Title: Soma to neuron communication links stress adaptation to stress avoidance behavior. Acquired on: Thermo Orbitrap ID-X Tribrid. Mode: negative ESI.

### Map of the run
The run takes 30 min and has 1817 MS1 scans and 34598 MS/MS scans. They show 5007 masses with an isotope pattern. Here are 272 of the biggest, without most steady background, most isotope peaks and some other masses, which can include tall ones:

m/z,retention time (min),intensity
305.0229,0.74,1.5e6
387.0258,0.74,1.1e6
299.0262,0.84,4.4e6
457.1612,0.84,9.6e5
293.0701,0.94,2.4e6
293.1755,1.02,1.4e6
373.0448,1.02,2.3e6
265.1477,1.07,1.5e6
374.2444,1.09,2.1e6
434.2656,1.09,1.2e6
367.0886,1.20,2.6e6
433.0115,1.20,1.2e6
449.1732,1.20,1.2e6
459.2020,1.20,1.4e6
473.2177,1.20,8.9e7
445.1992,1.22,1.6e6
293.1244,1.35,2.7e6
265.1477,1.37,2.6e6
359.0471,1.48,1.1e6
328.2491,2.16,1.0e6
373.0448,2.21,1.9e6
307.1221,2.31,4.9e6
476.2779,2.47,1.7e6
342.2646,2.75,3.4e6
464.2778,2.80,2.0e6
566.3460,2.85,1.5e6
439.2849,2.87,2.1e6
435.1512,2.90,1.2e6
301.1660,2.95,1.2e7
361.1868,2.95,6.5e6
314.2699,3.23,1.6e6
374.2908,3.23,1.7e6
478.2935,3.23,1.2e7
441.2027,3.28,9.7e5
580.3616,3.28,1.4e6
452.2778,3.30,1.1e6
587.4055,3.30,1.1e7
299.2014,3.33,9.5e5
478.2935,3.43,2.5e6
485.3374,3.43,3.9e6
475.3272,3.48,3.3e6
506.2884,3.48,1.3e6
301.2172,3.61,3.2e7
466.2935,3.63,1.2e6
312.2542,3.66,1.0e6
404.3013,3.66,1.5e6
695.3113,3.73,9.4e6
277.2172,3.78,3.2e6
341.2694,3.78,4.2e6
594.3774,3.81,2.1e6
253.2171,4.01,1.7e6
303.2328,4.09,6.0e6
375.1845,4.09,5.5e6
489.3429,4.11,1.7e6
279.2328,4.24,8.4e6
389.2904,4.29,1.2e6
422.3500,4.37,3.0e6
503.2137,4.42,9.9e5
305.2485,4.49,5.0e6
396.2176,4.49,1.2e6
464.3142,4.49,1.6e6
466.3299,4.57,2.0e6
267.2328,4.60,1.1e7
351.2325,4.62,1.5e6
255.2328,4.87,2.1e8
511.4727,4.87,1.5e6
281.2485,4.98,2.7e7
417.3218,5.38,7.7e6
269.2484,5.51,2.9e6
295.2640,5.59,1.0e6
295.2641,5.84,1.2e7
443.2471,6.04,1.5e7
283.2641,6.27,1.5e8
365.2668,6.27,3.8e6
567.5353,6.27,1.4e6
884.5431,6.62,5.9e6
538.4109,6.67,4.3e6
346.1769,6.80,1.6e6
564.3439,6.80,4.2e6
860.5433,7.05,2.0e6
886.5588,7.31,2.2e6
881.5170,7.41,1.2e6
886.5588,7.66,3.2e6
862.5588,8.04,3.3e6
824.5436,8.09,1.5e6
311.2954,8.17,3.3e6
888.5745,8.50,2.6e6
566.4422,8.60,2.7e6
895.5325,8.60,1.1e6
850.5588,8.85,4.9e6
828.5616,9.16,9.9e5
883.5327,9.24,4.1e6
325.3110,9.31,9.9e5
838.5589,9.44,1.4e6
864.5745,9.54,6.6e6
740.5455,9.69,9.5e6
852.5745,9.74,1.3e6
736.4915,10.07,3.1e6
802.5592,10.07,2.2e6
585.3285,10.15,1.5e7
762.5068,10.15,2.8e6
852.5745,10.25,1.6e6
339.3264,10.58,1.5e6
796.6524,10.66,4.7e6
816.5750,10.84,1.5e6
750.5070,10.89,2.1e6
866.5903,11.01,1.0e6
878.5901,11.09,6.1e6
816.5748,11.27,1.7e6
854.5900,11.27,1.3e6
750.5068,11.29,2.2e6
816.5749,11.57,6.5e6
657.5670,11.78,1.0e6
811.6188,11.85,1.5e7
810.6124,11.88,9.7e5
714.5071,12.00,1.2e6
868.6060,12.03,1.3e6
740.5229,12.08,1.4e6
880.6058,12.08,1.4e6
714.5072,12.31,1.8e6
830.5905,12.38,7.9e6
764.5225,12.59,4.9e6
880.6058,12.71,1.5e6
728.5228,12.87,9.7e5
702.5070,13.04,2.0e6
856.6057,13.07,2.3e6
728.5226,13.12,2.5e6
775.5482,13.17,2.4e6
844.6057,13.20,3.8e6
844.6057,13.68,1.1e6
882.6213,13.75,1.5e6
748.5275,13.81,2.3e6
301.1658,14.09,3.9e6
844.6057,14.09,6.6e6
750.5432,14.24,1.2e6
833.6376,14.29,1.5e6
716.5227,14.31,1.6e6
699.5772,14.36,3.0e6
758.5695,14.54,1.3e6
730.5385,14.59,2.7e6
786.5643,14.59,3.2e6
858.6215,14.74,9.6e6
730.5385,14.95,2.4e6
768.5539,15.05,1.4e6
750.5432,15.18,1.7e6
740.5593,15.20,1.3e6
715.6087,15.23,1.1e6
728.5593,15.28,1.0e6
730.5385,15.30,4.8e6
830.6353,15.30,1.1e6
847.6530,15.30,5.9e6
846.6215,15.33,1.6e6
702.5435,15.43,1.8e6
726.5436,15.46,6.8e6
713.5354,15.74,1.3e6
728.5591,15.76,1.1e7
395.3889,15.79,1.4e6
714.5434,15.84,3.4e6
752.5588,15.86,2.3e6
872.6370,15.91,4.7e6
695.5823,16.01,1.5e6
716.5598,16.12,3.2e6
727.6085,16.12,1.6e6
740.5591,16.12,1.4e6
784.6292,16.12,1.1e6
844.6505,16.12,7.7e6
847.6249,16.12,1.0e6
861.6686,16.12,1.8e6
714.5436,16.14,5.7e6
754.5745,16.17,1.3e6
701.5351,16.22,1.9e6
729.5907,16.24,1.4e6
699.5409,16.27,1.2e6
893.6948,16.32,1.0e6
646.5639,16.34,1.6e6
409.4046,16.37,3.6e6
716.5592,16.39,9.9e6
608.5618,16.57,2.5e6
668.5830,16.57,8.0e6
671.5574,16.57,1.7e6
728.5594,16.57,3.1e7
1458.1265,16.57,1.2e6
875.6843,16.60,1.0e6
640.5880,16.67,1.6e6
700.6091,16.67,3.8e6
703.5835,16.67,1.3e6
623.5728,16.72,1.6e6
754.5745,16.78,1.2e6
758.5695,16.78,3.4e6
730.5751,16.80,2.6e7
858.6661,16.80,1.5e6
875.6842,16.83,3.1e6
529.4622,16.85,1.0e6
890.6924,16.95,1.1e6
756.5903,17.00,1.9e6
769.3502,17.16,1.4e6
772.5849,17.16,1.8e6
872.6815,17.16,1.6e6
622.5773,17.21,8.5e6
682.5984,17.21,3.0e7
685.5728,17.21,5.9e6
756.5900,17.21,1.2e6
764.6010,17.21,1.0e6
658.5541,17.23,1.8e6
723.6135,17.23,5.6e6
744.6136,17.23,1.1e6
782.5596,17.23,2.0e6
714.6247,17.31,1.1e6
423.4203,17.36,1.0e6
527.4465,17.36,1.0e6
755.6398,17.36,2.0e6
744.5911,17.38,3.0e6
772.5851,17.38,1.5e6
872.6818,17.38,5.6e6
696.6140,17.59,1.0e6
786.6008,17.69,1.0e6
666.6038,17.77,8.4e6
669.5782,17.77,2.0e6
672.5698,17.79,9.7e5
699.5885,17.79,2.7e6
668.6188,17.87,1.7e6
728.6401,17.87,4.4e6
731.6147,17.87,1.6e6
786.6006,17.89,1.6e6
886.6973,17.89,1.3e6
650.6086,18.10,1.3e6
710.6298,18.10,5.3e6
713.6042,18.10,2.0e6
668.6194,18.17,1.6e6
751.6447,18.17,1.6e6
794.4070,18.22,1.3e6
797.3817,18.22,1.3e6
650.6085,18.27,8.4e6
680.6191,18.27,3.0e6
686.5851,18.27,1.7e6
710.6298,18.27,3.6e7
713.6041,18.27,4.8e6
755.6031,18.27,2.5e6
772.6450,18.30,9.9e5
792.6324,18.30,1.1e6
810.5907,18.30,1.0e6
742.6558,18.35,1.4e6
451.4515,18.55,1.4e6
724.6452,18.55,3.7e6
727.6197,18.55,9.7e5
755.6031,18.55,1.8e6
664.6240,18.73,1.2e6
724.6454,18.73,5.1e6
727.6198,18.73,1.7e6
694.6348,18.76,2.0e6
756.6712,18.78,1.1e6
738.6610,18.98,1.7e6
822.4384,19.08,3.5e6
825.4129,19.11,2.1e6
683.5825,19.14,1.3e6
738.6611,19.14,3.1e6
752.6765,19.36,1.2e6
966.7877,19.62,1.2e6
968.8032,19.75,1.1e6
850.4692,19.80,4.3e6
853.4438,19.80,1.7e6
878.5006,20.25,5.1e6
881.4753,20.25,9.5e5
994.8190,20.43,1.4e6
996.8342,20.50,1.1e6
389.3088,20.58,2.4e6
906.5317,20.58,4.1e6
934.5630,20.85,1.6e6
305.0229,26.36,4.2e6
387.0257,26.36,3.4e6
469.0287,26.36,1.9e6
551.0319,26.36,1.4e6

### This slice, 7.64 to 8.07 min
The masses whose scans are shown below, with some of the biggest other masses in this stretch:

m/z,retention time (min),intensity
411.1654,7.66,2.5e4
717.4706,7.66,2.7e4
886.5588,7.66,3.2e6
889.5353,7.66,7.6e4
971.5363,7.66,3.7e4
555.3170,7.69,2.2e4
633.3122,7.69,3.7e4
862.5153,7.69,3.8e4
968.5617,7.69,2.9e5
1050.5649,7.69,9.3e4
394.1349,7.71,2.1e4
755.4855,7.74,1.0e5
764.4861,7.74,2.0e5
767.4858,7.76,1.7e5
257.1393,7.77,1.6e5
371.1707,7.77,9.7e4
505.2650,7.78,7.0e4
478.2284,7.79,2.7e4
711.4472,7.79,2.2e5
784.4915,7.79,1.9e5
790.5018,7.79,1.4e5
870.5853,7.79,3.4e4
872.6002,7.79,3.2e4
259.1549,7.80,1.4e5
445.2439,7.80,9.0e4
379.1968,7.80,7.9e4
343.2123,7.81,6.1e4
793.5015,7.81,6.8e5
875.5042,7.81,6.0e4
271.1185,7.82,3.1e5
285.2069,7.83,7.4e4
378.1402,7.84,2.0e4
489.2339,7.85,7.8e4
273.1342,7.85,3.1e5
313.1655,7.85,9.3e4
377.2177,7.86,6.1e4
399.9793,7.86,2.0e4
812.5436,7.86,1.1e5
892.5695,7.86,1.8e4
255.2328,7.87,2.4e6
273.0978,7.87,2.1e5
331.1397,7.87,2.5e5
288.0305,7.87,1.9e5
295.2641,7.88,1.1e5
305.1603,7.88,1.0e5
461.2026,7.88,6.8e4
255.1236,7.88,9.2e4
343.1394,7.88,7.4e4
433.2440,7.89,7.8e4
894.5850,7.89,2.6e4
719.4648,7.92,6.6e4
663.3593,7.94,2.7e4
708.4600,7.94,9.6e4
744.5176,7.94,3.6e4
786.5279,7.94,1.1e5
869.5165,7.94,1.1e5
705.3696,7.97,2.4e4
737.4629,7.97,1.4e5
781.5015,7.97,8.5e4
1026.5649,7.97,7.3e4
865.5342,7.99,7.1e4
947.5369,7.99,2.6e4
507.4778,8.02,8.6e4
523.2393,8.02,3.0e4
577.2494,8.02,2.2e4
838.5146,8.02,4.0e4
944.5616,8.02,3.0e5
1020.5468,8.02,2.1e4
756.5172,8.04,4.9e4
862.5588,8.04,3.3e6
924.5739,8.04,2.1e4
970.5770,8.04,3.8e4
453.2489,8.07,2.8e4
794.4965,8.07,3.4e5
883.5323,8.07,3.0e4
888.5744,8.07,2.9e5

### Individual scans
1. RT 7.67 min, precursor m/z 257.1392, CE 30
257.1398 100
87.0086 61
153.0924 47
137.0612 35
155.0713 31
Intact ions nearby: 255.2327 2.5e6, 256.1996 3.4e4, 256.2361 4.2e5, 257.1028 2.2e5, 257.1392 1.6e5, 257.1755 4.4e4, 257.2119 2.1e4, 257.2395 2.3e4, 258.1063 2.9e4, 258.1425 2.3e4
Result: The ion is C13H21O5-.
Peaks:
- 257.1398 = C13H21O5- precursor
- 155.0713 = C8H11O3-
- 153.0924 = C9H13O2-
- 137.0612 = C8H9O2-
- 87.0086 = C3H3O3-

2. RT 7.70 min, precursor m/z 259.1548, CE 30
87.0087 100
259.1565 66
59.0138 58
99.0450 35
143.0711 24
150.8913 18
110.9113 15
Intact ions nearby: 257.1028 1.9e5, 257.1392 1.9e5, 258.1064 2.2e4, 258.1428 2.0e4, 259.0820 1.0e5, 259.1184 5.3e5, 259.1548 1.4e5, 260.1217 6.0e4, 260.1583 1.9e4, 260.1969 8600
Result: The ion is C13H23O5-.
Peaks:
- 259.1565 = C13H23O5- precursor
- 143.0711 = C7H11O3-
- 99.0450 = C5H7O2-
- 87.0087 = C3H3O3-
- 59.0138 = C2H3O2-

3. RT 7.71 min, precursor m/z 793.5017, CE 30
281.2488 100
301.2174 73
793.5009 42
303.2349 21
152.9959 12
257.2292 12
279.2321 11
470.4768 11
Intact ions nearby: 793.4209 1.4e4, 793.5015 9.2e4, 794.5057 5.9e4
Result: Level 3: PG 18:1_20:5 | C44H75O10P | [M-H]-.
Peaks:
- 793.5009 = C44H74O10P- precursor
- 301.2174 = C20H29O2-
- 281.2488 = C18H33O2-
- 279.2321 = C18H31O2-
- 152.9959 = C3H6O5P-

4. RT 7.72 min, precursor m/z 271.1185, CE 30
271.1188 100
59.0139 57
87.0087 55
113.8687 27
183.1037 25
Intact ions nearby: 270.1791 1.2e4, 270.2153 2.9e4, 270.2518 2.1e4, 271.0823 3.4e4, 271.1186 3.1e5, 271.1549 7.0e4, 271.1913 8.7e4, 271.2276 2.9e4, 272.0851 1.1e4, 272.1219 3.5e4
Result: Best ion formula, uncertain: C13H19O6-.
Peaks:
- 271.1188 = C13H19O6- precursor
- 87.0087 = C3H3O3-
- 59.0139 = C2H3O2-

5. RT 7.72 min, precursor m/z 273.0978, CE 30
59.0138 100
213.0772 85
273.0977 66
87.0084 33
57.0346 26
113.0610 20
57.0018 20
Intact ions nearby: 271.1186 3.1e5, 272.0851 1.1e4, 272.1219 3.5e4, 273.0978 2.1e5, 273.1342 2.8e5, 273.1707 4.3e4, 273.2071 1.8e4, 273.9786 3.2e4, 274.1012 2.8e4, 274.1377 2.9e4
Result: The ion is C12H17O7-.
Peaks:
- 273.0977 = C12H17O7- precursor
- 213.0772 = C10H13O5-
- 113.0610 = C6H9O2-
- 87.0084 = C3H3O3-
- 59.0138 = C2H3O2-
- 57.0346 = C3H5O-

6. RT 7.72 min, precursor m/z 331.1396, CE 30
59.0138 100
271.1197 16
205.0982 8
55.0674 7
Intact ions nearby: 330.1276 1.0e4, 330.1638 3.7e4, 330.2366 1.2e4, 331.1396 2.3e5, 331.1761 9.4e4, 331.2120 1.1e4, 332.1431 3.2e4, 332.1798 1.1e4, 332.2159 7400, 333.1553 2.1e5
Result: The ion is C15H23O8-.
Peaks:
- 59.0138 = C2H3O2-

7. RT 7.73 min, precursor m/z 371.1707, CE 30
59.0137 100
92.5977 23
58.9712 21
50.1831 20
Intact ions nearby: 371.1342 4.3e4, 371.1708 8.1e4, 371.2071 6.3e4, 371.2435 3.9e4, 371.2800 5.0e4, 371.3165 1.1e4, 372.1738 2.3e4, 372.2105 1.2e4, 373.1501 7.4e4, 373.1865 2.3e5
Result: Best ion formula, uncertain: C18H27O8-. This scan alone may not settle the call. The spectrum may be mixed.
Peaks:
- 59.0137 = C2H3O2-

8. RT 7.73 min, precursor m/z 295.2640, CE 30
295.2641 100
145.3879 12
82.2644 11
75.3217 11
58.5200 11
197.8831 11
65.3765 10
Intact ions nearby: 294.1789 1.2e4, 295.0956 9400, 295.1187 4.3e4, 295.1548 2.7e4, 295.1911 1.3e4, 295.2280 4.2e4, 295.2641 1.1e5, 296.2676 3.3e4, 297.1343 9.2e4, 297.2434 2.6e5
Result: The ion is C19H35O2-. This scan alone may not settle the call. The spectrum may be mixed.

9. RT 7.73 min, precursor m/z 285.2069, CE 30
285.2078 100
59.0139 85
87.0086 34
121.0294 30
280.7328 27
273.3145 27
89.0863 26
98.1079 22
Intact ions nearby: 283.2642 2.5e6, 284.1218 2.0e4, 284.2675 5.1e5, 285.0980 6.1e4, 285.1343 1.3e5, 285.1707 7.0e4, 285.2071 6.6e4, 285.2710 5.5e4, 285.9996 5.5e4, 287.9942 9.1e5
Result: Best ion formula, uncertain: C16H29O4-. The spectrum may be mixed.
Peaks:
- 285.2078 = C16H29O4- precursor
- 121.0294 = C7H5O2-
- 87.0086 = C3H3O3-
- 59.0139 = C2H3O2-

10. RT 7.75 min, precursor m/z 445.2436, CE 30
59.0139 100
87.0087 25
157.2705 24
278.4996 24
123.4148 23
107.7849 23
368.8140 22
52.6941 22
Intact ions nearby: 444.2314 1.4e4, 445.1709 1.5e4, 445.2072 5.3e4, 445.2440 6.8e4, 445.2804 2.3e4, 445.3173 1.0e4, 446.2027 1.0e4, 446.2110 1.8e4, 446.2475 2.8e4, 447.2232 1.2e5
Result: Best ion formula, uncertain: C22H37O9-. Some main peaks are unassigned, so the spectrum may be mixed. The spectrum may be mixed.

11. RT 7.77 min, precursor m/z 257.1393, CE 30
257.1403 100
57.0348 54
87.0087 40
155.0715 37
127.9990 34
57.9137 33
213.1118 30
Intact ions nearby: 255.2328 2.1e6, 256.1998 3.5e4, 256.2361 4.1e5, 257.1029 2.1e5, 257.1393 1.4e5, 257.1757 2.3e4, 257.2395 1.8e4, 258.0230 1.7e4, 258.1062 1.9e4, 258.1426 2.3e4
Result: The ion is C13H21O5-.
Peaks:
- 257.1403 = C13H21O5- precursor
- 155.0715 = C8H11O3-
- 87.0087 = C3H3O3-
- 57.0348 = C3H5O-

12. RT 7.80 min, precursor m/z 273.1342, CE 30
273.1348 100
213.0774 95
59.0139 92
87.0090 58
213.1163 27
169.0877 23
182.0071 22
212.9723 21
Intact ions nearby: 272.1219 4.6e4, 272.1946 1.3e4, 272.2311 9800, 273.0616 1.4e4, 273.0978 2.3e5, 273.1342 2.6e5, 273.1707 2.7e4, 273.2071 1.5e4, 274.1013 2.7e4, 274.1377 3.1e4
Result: The ion is C13H21O6-.
Peaks:
- 273.1348 = C13H21O6- precursor
- 213.0774 = C10H13O5-
- 169.0877 = C9H13O3-
- 87.0090 = C3H3O3-
- 59.0139 = C2H3O2-

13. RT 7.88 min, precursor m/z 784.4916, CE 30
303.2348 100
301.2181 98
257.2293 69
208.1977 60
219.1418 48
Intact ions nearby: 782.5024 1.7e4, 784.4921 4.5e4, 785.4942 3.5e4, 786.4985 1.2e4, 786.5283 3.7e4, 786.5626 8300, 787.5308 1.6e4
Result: The ion is C45H71NO8P-.

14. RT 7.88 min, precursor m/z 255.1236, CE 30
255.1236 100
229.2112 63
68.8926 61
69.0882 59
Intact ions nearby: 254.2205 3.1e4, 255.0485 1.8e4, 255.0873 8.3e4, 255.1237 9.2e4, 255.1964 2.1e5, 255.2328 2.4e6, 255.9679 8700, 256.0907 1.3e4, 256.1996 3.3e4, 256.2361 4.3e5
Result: Best ion formula, uncertain: C13H19O5-. This scan alone may not settle the call. The spectrum may be mixed.

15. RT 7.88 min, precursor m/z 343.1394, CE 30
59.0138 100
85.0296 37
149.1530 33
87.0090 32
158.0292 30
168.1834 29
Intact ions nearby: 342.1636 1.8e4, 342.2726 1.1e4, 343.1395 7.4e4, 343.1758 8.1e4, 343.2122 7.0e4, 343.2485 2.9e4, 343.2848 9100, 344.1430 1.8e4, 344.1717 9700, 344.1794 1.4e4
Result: Best ion formula, uncertain: C16H23O8-. The spectrum may be mixed.
Peaks:
- 87.0090 = C3H3O3-
- 85.0296 = C4H5O2-
- 59.0138 = C2H3O2-

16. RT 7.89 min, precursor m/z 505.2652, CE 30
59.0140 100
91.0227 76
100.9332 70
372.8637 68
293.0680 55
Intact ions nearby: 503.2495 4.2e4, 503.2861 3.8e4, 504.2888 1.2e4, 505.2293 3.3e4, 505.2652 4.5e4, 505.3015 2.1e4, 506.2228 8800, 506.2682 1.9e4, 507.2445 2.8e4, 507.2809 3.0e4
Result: Best ion formula, uncertain: C24H41O11-. Another ion of the same compound would help confirm this. Some main peaks are unassigned, so the spectrum may be mixed. The spectrum may be mixed.

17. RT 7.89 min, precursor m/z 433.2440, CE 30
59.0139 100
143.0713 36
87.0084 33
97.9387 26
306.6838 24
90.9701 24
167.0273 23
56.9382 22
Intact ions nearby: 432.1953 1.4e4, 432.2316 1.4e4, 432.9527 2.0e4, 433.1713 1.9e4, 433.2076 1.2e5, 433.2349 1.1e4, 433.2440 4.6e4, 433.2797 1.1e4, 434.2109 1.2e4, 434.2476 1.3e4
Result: Best ion formula, uncertain: C21H37O9-. This scan alone may not settle the call. The spectrum may be mixed.
Peaks:
- 143.0713 = C7H11O3-
- 87.0084 = C3H3O3-
- 59.0139 = C2H3O2-

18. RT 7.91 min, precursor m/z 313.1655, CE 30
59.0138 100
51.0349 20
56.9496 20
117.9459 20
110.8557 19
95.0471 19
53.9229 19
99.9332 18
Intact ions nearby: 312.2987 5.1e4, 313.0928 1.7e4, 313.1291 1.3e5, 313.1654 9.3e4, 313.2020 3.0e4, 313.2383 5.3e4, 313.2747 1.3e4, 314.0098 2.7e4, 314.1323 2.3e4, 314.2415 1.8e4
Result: The ion is C16H25O6-. This scan alone may not settle the call. The spectrum may be mixed.

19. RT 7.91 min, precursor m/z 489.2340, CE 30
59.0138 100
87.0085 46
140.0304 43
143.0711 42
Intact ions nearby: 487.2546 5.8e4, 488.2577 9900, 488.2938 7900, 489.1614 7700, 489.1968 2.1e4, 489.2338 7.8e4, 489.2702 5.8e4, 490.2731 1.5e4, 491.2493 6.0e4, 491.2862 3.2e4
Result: The ion is C23H37O11-. This scan alone may not settle the call. The spectrum may be mixed.
Peaks:
- 143.0711 = C7H11O3-
- 87.0085 = C3H3O3-
- 59.0138 = C2H3O2-

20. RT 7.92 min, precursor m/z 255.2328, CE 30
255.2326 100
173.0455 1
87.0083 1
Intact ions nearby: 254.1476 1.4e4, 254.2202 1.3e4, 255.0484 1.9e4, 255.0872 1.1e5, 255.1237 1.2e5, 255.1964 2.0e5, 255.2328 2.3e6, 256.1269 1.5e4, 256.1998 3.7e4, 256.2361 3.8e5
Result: Best ion formula, uncertain: C16H31O2-. This scan alone may not settle the call.

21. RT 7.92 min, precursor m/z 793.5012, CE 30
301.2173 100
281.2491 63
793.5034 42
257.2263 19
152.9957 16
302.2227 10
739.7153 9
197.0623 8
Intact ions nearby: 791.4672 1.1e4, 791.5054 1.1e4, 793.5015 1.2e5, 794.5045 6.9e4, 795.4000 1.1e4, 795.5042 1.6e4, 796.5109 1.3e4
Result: Fragments are those of a phosphatidylglycerol (or its isomer BMP). Mass fits PG 18:1_20:5, C44H75O10P, as [M-H]-.
Peaks:
- 793.5034 = C44H74O10P- precursor
- 301.2173 = C20H29O2-
- 281.2491 = C18H33O2-
- 152.9957 = C3H6O5P-

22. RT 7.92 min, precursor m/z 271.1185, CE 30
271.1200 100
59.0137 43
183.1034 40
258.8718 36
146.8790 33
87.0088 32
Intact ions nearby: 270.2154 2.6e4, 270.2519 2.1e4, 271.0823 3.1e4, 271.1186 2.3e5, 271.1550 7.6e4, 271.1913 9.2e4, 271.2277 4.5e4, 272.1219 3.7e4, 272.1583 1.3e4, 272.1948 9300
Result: The ion is C13H19O6-. This scan alone may not settle the call. The spectrum may be mixed.
Peaks:
- 271.1200 = C13H19O6- precursor
- 183.1034 = C10H15O3-
- 87.0088 = C3H3O3-
- 59.0137 = C2H3O2-

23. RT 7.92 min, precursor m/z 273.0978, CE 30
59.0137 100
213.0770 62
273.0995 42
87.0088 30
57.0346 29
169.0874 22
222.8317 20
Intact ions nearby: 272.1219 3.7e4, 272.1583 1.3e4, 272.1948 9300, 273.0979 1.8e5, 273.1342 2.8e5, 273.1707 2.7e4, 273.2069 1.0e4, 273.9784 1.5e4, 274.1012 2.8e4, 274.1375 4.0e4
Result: The ion is C12H17O7-.
Peaks:
- 273.0995 = C12H17O7- precursor
- 213.0770 = C10H13O5-
- 169.0874 = C9H13O3-
- 87.0088 = C3H3O3-
- 59.0137 = C2H3O2-
- 57.0346 = C3H5O-

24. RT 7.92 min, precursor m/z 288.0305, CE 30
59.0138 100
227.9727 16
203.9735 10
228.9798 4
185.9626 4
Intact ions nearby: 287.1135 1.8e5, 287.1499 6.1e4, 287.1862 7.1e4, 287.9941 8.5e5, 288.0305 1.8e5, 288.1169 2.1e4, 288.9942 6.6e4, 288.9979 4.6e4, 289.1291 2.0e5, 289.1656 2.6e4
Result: Ranked ion formulas (unconfirmed): C11H12Cl2N3O2- 0.13. The spectrum may be mixed.

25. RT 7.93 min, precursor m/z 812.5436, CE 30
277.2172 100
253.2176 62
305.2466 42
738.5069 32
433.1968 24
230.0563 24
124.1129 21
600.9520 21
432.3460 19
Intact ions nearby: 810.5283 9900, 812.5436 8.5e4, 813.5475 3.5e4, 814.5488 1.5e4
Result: PC 16:1_18:3, C42H76NO8P, [M+CH3COO]-; phosphatidylcholine by its class-specific fragments.
Peaks:
- 738.5069 = C41H73NO8P-
- 277.2172 = C18H29O2-
- 253.2176 = C16H29O2-
- 124.1129 = C8H14N-

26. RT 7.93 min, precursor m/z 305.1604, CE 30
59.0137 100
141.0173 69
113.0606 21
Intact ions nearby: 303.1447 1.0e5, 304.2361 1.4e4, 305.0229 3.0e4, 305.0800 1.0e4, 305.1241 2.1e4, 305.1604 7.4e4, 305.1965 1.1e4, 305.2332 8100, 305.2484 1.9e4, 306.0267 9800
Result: Best ion formula, uncertain: C14H25O7-. This scan alone may not settle the call. The spectrum may be mixed.
Peaks:
- 113.0606 = C6H9O2-
- 59.0137 = C2H3O2-

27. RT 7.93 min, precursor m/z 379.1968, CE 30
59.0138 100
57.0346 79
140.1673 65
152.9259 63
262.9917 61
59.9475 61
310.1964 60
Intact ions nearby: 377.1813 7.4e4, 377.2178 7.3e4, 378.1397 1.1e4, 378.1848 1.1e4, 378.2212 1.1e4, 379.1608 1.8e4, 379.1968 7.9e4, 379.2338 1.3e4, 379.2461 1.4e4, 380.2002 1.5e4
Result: Best ion formula, uncertain: C17H31O9-. This scan alone may not settle the call. Some main peaks are unassigned, so the spectrum may be mixed.

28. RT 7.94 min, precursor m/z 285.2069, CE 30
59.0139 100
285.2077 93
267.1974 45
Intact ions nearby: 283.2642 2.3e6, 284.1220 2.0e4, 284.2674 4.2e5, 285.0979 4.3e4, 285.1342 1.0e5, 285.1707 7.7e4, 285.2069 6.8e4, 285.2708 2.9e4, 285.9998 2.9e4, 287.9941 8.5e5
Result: The ion is C16H29O4-.
Peaks:
- 285.2077 = C16H29O4- precursor
- 267.1974 = C16H27O3-
- 59.0139 = C2H3O2-

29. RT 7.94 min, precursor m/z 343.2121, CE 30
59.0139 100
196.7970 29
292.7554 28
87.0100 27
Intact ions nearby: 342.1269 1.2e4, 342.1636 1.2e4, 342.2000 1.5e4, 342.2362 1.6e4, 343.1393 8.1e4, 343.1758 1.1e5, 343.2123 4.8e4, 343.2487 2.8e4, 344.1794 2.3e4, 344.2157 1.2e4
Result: The ion is C18H31O6-.
Peaks:
- 59.0139 = C2H3O2-

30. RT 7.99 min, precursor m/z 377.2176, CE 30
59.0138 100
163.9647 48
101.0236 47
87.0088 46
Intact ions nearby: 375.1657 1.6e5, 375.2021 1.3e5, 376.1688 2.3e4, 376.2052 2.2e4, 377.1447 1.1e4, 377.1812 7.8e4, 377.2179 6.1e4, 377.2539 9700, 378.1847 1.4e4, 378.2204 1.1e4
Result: The ion is C18H33O8-.
Peaks:
- 101.0236 = C4H5O3-
- 87.0088 = C3H3O3-
- 59.0138 = C2H3O2-

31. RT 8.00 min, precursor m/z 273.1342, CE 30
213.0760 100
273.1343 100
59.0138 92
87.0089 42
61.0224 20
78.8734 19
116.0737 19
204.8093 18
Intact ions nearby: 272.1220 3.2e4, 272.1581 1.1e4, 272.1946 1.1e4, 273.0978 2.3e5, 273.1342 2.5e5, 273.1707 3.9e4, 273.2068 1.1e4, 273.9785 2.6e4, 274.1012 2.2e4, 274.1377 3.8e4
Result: The ion is C13H21O6-.
Peaks:
- 273.1343 = C13H21O6- precursor
- 213.0760 = C10H13O5-
- 87.0089 = C3H3O3-
- 59.0138 = C2H3O2-

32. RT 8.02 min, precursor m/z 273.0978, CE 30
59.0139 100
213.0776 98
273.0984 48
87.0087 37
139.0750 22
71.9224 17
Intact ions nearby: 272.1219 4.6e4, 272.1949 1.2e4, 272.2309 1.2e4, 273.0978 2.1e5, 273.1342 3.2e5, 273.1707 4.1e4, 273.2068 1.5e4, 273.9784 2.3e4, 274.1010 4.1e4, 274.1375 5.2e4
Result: The ion is C12H17O7-.
Peaks:
- 273.0984 = C12H17O7- precursor
- 213.0776 = C10H13O5-
- 87.0087 = C3H3O3-
- 59.0139 = C2H3O2-

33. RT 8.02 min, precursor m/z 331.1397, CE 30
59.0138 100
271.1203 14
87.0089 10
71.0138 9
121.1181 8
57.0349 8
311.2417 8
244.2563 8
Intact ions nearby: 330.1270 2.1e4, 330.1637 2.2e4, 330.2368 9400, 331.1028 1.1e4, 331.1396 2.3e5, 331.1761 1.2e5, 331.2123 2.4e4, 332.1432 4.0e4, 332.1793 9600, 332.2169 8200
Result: The ion is C15H23O8-.
Peaks:
- 87.0089 = C3H3O3-
- 71.0138 = C3H3O2-
- 59.0138 = C2H3O2-
- 57.0349 = C3H5O-

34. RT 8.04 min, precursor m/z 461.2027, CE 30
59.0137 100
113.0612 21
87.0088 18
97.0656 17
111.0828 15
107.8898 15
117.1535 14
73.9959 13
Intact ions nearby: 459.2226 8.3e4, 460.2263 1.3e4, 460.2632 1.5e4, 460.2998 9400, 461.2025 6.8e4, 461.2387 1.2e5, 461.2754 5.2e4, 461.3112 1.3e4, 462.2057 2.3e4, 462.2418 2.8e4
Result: The ion is C21H33O11-.
Peaks:
- 113.0612 = C6H9O2-
- 97.0656 = C6H9O-
- 87.0088 = C3H3O3-
- 59.0137 = C2H3O2-

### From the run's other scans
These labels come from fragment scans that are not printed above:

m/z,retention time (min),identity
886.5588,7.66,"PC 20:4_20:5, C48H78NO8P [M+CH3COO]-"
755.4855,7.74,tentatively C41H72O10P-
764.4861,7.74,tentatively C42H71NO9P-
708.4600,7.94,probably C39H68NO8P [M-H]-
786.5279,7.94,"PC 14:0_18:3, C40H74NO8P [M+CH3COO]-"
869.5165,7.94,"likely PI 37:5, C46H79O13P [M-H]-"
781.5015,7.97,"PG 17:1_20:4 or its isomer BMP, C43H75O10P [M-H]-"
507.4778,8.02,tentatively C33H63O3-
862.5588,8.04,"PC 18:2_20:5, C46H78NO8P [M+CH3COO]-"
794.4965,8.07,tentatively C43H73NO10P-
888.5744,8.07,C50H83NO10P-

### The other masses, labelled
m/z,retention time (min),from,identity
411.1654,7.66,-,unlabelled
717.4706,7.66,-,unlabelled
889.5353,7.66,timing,probably [M+NO3]- of the molecule that gives 886.5588 (PC 20:4_20:5)
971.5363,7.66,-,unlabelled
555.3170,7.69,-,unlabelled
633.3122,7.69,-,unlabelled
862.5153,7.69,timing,probably [M+Cl]- of the molecule that gives 886.5588 (PC 20:4_20:5)
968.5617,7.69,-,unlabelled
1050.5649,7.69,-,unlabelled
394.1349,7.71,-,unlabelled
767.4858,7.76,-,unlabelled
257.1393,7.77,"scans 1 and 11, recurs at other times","C13H21O5- (perhaps background, or a peak's tail)"
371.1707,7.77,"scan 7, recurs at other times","tentatively C18H27O8- (the spectrum may be mixed) (perhaps background, or a peak's tail)"
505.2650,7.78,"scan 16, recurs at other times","tentatively C24H41O11- (the spectrum may be mixed) (perhaps background, or a peak's tail)"
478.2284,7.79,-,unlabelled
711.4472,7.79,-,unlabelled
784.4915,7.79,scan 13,probably C45H71NO8P-
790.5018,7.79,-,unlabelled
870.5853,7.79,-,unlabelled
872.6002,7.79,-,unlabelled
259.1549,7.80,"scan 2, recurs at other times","C13H23O5- (perhaps background, or a peak's tail)"
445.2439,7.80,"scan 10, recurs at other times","tentatively C22H37O9- (the spectrum may be mixed) (perhaps background, or a peak's tail)"
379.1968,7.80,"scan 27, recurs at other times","tentatively C17H31O9- (the spectrum may be mixed) (perhaps background, or a peak's tail)"
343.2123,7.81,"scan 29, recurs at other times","C18H31O6- (perhaps background, or a peak's tail)"
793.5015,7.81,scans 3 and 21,"PG 18:1_20:5 or its isomer BMP, C44H75O10P [M-H]-"
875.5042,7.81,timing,probably [M-H+CH3COONa]- of the molecule that gives 793.5015 (PG 18:1_20:5 or its isomer BMP)
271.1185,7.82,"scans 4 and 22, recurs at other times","tentatively C13H19O6- (perhaps background, or a peak's tail)"
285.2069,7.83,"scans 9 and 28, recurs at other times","tentatively C16H29O4- (the spectrum may be mixed) (perhaps background, or a peak's tail)"
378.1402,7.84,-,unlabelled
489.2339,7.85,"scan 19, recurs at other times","probably C23H37O11- (the spectrum may be mixed) (perhaps background, or a peak's tail)"
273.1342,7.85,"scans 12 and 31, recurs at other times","C13H21O6- (perhaps background, or a peak's tail)"
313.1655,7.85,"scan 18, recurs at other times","probably C16H25O6- (the spectrum may be mixed) (perhaps background, or a peak's tail)"
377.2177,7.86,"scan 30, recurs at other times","C18H33O8- (perhaps background, or a peak's tail)"
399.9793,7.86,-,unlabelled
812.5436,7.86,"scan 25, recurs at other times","PC 16:1_18:3, C42H76NO8P [M+CH3COO]- (perhaps background, or a peak's tail)"
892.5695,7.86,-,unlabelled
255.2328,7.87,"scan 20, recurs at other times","tentatively C16H31O2- (perhaps background, or a peak's tail)"
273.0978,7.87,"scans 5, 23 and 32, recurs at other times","C12H17O7- (perhaps background, or a peak's tail)"
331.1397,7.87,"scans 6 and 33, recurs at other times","C15H23O8- (perhaps background, or a peak's tail)"
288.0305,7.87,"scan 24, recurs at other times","unlabelled (perhaps background, or a peak's tail)"
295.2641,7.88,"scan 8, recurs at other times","probably C19H35O2- (the spectrum may be mixed) (perhaps background, or a peak's tail)"
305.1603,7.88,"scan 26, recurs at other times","tentatively C14H25O7- (the spectrum may be mixed) (perhaps background, or a peak's tail)"
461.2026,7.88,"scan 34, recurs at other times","C21H33O11- (perhaps background, or a peak's tail)"
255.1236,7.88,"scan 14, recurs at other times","tentatively C13H19O5- (the spectrum may be mixed) (perhaps background, or a peak's tail)"
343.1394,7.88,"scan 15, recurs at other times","tentatively C16H23O8- (the spectrum may be mixed) (perhaps background, or a peak's tail)"
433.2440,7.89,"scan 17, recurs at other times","tentatively C21H37O9- (the spectrum may be mixed) (perhaps background, or a peak's tail)"
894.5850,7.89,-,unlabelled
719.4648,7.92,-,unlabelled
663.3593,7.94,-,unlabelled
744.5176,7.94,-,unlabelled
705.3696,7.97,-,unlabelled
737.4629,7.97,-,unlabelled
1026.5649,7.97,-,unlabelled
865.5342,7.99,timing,probably [M+NO3]- of the molecule that gives 862.5588 (PC 18:2_20:5)
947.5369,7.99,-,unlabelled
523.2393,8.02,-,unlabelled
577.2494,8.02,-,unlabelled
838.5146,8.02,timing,probably [M+Cl]- of the molecule that gives 862.5588 (PC 18:2_20:5)
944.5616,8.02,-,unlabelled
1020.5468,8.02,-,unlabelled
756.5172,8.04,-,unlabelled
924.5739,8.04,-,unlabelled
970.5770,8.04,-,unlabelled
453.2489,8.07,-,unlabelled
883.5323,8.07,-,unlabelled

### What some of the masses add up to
- At 7.66 min, 3 masses probably come from one molecule, PC 20:4_20:5 (C48H78NO8P): 886.5588 [M+CH3COO]-, 862.5153 [M+Cl]- and 889.5353 [M+NO3]-.
- At 7.81 min, 2 masses probably come from one molecule, PG 18:1_20:5 or its isomer BMP (C44H75O10P): 793.5015 [M-H]- and 875.5042 [M-H+CH3COONa]-.
- At 8.04 min, 3 masses probably come from one molecule, PC 18:2_20:5 (C46H78NO8P): 862.5588 [M+CH3COO]-, 838.5146 [M+Cl]- and 865.5342 [M+NO3]-.